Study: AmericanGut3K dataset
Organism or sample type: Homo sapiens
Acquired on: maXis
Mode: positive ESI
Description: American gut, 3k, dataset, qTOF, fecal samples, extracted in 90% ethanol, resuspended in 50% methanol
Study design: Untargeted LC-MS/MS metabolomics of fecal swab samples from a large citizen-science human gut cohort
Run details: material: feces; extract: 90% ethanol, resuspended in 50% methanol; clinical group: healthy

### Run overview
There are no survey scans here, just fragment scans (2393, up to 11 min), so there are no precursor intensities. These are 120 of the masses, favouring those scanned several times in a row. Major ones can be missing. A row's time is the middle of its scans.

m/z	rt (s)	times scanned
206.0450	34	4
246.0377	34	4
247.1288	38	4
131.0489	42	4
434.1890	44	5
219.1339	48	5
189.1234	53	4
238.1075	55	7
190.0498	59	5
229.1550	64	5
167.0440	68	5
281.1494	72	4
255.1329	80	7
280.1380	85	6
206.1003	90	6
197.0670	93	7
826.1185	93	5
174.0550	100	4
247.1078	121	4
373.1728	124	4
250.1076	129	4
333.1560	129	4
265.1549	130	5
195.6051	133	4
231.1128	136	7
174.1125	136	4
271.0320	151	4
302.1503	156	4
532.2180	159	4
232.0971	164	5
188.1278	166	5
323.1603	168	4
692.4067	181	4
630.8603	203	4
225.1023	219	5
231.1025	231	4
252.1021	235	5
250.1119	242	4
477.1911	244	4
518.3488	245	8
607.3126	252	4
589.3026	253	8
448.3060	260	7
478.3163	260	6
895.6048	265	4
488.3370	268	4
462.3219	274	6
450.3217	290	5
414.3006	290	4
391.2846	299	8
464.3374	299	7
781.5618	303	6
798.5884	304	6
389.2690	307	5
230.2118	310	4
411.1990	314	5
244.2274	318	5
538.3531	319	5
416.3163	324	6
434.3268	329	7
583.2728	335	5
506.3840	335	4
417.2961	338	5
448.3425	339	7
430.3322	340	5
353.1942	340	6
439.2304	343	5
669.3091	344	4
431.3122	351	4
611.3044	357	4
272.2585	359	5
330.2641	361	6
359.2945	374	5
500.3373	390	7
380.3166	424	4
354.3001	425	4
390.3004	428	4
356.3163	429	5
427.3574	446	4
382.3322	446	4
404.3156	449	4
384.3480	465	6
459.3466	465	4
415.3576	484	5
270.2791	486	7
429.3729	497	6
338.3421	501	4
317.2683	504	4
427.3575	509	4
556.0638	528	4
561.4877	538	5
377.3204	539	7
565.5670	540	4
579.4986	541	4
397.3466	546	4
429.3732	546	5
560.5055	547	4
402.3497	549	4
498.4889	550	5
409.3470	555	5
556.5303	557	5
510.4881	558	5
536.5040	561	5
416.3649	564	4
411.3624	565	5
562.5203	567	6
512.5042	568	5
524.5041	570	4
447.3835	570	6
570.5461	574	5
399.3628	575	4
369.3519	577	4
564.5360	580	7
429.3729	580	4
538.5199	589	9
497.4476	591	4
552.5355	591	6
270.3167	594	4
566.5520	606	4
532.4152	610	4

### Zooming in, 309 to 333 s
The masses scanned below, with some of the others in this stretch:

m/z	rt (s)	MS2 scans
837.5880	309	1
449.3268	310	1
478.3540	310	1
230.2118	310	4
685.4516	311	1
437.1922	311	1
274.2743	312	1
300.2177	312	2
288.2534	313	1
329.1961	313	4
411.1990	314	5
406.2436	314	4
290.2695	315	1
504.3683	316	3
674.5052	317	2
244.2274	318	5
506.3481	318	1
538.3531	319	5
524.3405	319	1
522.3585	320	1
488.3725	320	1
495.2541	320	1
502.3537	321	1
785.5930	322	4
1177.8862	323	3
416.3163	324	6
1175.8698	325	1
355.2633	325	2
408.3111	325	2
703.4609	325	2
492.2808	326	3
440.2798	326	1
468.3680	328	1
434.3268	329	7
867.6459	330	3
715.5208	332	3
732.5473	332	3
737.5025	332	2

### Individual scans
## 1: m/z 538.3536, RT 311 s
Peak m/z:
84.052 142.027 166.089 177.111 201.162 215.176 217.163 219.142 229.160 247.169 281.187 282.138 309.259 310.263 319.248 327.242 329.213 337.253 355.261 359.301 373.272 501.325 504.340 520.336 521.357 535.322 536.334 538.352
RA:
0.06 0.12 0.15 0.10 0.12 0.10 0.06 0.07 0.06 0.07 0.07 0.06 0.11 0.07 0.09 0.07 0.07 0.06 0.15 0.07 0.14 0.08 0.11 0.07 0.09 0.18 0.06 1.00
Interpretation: Best ion formula, uncertain: C33H48NO5+. A better scan would help confirm this.

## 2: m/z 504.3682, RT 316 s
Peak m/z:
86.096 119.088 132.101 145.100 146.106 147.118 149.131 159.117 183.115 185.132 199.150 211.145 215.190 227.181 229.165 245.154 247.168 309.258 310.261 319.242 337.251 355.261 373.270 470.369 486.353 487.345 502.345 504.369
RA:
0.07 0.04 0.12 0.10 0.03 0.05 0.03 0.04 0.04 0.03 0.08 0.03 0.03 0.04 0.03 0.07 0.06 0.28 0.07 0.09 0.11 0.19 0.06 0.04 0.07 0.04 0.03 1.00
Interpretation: Ion formula C30H50NO5+; adduct and structure open. A better scan would help confirm this.

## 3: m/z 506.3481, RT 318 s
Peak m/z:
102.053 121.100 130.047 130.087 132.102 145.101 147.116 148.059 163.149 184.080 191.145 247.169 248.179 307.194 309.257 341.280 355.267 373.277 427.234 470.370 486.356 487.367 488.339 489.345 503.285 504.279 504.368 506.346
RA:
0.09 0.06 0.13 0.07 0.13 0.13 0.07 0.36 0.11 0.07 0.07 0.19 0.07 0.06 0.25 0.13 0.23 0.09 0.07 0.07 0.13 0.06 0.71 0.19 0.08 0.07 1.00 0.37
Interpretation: Best ion formula, uncertain: C29H48NO6+.

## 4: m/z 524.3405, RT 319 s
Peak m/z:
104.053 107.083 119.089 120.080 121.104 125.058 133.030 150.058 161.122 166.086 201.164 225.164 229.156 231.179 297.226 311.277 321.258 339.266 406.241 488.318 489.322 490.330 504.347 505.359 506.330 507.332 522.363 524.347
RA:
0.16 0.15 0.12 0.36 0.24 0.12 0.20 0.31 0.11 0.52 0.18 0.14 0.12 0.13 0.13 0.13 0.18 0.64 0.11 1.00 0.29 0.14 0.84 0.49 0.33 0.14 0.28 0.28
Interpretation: Likely Met-DCA, CSCCC(NC(=O)CCC(C)C1CCC2C3CCC4CC(O)CCC4(C)C3CC(O)C12C)C(=O)O or a close isomer (C29H49NO5S, [M+H]+).

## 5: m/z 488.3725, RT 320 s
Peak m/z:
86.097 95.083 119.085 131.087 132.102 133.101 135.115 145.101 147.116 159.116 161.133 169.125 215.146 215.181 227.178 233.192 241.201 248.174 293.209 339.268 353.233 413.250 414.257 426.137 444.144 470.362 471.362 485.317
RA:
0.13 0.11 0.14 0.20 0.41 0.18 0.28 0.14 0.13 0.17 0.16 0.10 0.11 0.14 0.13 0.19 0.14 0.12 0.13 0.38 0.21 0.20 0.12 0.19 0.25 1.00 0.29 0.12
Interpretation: Best ion formula, uncertain: C30H50NO4+.

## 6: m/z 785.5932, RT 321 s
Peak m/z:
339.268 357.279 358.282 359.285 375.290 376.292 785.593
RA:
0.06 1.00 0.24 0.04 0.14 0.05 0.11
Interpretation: Ion formula C48H81O8+; adduct and structure open. Class: Steroids and steroid derivatives.
Annotated peaks: 785.593 precursor; 375.290 C24H39O3+; 357.279 C24H37O2+; 339.268 C24H35O+

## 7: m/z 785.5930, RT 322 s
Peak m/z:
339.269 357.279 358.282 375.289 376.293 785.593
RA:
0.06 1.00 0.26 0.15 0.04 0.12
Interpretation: Ion formula C48H81O8+; adduct and structure open. Class: Steroids and steroid derivatives.
Annotated peaks: 785.593 precursor; 375.289 C24H39O3+; 357.279 C24H37O2+; 339.269 C24H35O+

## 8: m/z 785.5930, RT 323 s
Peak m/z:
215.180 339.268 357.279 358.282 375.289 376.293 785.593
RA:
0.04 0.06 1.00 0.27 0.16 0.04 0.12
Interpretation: Ion formula C48H81O8+; adduct and structure open. Class: Steroids and steroid derivatives.
Annotated peaks: 785.593 precursor; 375.289 C24H39O3+; 357.279 C24H37O2+; 339.268 C24H35O+; 215.180 C16H23+

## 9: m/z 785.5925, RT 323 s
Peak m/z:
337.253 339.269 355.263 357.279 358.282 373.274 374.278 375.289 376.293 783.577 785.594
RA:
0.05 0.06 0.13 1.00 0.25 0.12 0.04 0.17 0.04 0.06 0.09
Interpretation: Ion formula C48H81O8+; adduct and structure open. Class: Steroids and steroid derivatives.
Annotated peaks: 785.594 precursor; 375.289 C24H39O3+; 373.274 C24H37O3+; 357.279 C24H37O2+; 355.263 C24H35O2+; 337.253 C24H33O+

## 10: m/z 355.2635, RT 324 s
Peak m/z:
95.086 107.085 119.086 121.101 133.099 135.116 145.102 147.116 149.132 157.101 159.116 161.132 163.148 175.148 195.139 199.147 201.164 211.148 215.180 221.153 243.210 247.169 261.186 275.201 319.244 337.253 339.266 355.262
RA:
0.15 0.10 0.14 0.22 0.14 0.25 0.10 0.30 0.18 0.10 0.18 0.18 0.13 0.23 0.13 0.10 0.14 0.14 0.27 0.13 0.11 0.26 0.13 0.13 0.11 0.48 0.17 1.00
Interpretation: Ion formula C24H35O2+; adduct and structure open. Class: Steroids and steroid derivatives. Possibly formed in the source.
Annotated peaks: 355.262 precursor; 337.253 C24H33O+; 275.201 C18H27O2+; 247.169 C16H23O2+; 243.210 C18H27+; 221.153 C14H21O2+; 215.180 C16H23+; 211.148 C16H19+; 199.147 C15H19+; 175.148 C13H19+; 163.148 C12H19+; 161.132 C12H17+; 159.116 C12H15+; 157.101 C12H13+; 149.132 C11H17+; 147.116 C11H15+; 135.116 C10H15+; 121.101 C9H13+; 119.086 C9H11+; 107.085 C8H11+; 95.086 C7H11+

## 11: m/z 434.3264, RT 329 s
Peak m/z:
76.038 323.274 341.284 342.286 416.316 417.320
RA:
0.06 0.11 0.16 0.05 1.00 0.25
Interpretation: Putatively Glycolithocholic acid (C26H43NO4, [M+H]+): CC(CCC(=O)NCC(=O)O)C1CCC2C3CCC4CC(O)CCC4(C)C3CCC12C. Compound class: Lipids and lipid-like molecules > Steroids and steroid derivatives.
Annotated peaks: 416.316 C26H42NO3+; 341.284 C24H37O+; 323.274 C24H35+; 76.038 C2H6NO2+

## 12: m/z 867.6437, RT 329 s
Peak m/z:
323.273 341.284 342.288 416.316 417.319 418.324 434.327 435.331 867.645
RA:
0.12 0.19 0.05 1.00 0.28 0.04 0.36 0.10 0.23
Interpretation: Appears at about the same time as scan 11, and the two masses fit one molecule, C26H43NO4, as [M+H]+ there and [2M+H]+ here. The ion is then C52H87N2O8+.
Annotated peaks: 867.645 precursor; 434.327 C26H44NO4+; 416.316 C26H42NO3+; 341.284 C24H37O+; 323.273 C24H35+

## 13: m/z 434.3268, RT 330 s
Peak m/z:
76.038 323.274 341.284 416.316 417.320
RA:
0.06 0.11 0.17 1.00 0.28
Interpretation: C26H43NO4, seen as [M+H]+. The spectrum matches Glycolithocholic acid, CC(CCC(=O)NCC(=O)O)C1CCC2C3CCC4CC(O)CCC4(C)C3CCC12C (MSI level 2). Belongs to Lipids and lipid-like molecules > Steroids and steroid derivatives.
Annotated peaks: 416.316 C26H42NO3+; 341.284 C24H37O+; 323.274 C24H35+; 76.038 C2H6NO2+

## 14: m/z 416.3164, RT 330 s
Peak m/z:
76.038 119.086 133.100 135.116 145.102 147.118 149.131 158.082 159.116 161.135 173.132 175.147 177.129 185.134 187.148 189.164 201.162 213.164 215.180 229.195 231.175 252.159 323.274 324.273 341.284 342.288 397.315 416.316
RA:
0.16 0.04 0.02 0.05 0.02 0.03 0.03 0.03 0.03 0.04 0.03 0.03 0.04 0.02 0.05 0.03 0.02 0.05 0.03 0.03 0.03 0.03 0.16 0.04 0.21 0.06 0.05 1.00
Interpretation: [M+H-H2O]+ of C26H43NO4: Glycolithocholic acid, CC(CCC(=O)NCC(=O)O)C1CCC2C3CCC4CC(O)CCC4(C)C3CCC12C, or an isomer much like it. Class: Steroids and steroid derivatives.
Annotated peaks: 416.316 precursor; 341.284 C24H37O+; 252.159 C14H22NO3+; 229.195 C17H25+; 215.180 C16H23+; 213.164 C16H21+; 189.164 C14H21+; 187.148 C14H19+; 175.147 C13H19+; 173.132 C13H17+; 159.116 C12H15+; 158.082 C7H12NO3+; 145.102 C11H13+; 135.116 C10H15+; 133.100 C10H13+; 119.086 C9H11+; 76.038 C2H6NO2+
Chance of each structure for C26H43NO4 [M+H-H2O]+: Glycolithocholic acid, CC(CCC(=O)NCC(=O)O)C1CCC2C3CCC4CC(O)CCC4(C)C3CCC12C (0.39); something else (0.61)

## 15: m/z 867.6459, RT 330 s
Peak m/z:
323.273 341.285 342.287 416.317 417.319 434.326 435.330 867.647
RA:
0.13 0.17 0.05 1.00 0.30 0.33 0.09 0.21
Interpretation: Appears at about the same time as scan 11, and the two masses fit one molecule, C26H43NO4, as [M+H]+ there and [2M+H]+ here. That would make the ion C52H87N2O8+.
Annotated peaks: 867.647 precursor; 434.326 C26H44NO4+; 416.317 C29H40N2+•; 323.273 C24H35+

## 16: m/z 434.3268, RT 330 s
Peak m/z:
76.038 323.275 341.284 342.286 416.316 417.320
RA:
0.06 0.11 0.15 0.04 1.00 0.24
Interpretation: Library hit: Glycolithocholic acid; C26H43NO4; [M+H]+; CC(CCC(=O)NCC(=O)O)C1CCC2C3CCC4CC(O)CCC4(C)C3CCC12C. Regioisomers cannot be ruled out by MS2. Belongs to Steroids and steroid derivatives.
Annotated peaks: 416.316 C26H42NO3+; 341.284 C24H37O+; 76.038 C2H6NO2+

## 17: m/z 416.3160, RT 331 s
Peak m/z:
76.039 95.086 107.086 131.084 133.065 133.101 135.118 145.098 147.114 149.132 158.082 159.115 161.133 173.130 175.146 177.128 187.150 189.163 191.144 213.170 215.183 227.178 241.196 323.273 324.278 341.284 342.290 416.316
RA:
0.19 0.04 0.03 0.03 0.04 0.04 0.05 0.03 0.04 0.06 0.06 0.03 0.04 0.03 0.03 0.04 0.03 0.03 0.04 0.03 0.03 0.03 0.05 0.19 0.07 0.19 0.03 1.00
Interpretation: Ion formula C26H42NO3+; adduct and structure open. Class: Steroids and steroid derivatives.
Annotated peaks: 416.316 precursor; 341.284 C24H37O+; 323.273 C24H35+; 189.163 C14H21+; 177.128 C12H17O+; 161.133 C12H17+; 158.082 C7H12NO3+; 149.132 C11H17+; 133.101 C10H13+; 133.065 C9H9O+; 107.086 C8H11+; 95.086 C7H11+; 76.039 C2H6NO2+

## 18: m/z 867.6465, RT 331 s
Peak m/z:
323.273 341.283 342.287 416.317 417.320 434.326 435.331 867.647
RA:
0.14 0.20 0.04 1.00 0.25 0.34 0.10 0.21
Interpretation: Comes out with scan 11, and together they fit one molecule, C26H43NO4, as [M+H]+ there and [2M+H]+ here. The ion is then C52H87N2O8+.
Annotated peaks: 867.647 precursor; 434.326 C26H44NO4+; 416.317 C29H40N2+•; 341.283 C24H37O+; 323.273 C24H35+

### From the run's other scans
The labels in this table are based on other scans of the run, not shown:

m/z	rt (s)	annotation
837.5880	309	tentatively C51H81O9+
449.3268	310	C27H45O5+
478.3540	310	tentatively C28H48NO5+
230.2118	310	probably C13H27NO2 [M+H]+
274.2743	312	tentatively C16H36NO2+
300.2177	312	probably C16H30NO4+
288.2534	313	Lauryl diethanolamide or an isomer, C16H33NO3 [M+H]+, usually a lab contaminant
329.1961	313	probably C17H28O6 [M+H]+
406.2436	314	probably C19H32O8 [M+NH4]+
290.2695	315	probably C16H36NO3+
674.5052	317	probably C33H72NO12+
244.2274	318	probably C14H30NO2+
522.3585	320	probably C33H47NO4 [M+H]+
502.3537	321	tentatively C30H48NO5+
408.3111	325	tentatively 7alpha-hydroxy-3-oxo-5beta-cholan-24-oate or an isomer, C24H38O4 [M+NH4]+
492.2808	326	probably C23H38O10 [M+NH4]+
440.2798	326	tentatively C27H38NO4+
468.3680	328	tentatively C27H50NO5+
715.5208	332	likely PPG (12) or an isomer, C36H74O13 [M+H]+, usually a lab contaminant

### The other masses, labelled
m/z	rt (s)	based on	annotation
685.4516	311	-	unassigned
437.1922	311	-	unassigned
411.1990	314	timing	probably [M+Na]+ of the molecule that gives 406.2436 (C19H32O8)
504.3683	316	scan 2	probably C30H50NO5+
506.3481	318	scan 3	tentatively C29H48NO6+
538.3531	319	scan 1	tentatively C33H48NO5+
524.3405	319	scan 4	likely Met-DCA or an isomer, C29H49NO5S [M+H]+
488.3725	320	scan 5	tentatively C30H50NO4+
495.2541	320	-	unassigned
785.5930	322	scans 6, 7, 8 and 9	C48H81O8+
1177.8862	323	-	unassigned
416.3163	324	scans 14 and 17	Glycolithocholic acid or an isomer, C26H43NO4 [M+H-H2O]+
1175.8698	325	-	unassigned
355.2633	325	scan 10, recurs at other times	C24H35O2+ (perhaps background, or a peak's tail)
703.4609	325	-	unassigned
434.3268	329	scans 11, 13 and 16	putatively Glycolithocholic acid, C26H43NO4 [M+H]+
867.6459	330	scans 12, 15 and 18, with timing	probably [2M+H]+ of the molecule that gives 434.3268 (putatively Glycolithocholic acid)
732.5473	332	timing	probably [M+NH4]+ of the molecule that gives 715.5208 (likely PPG (12) or an isomer), usually a lab contaminant
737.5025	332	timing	probably [M+Na]+ of the molecule that gives 715.5208 (likely PPG (12) or an isomer), usually a lab contaminant

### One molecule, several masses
- At 314 s, 2 masses probably come from one molecule, C19H32O8: 406.2436 [M+NH4]+ and 411.1990 [M+Na]+.
- At 329 s, 2 masses probably come from one molecule, putatively Glycolithocholic acid (C26H43NO4): 434.3268 [M+H]+ and 867.6459 [2M+H]+.
- At 332 s, 3 masses probably come from one molecule, likely PPG (12) or an isomer (C36H74O13), usually a lab contaminant: 715.5208 [M+H]+, 737.5025 [M+Na]+ and 732.5473 [M+NH4]+.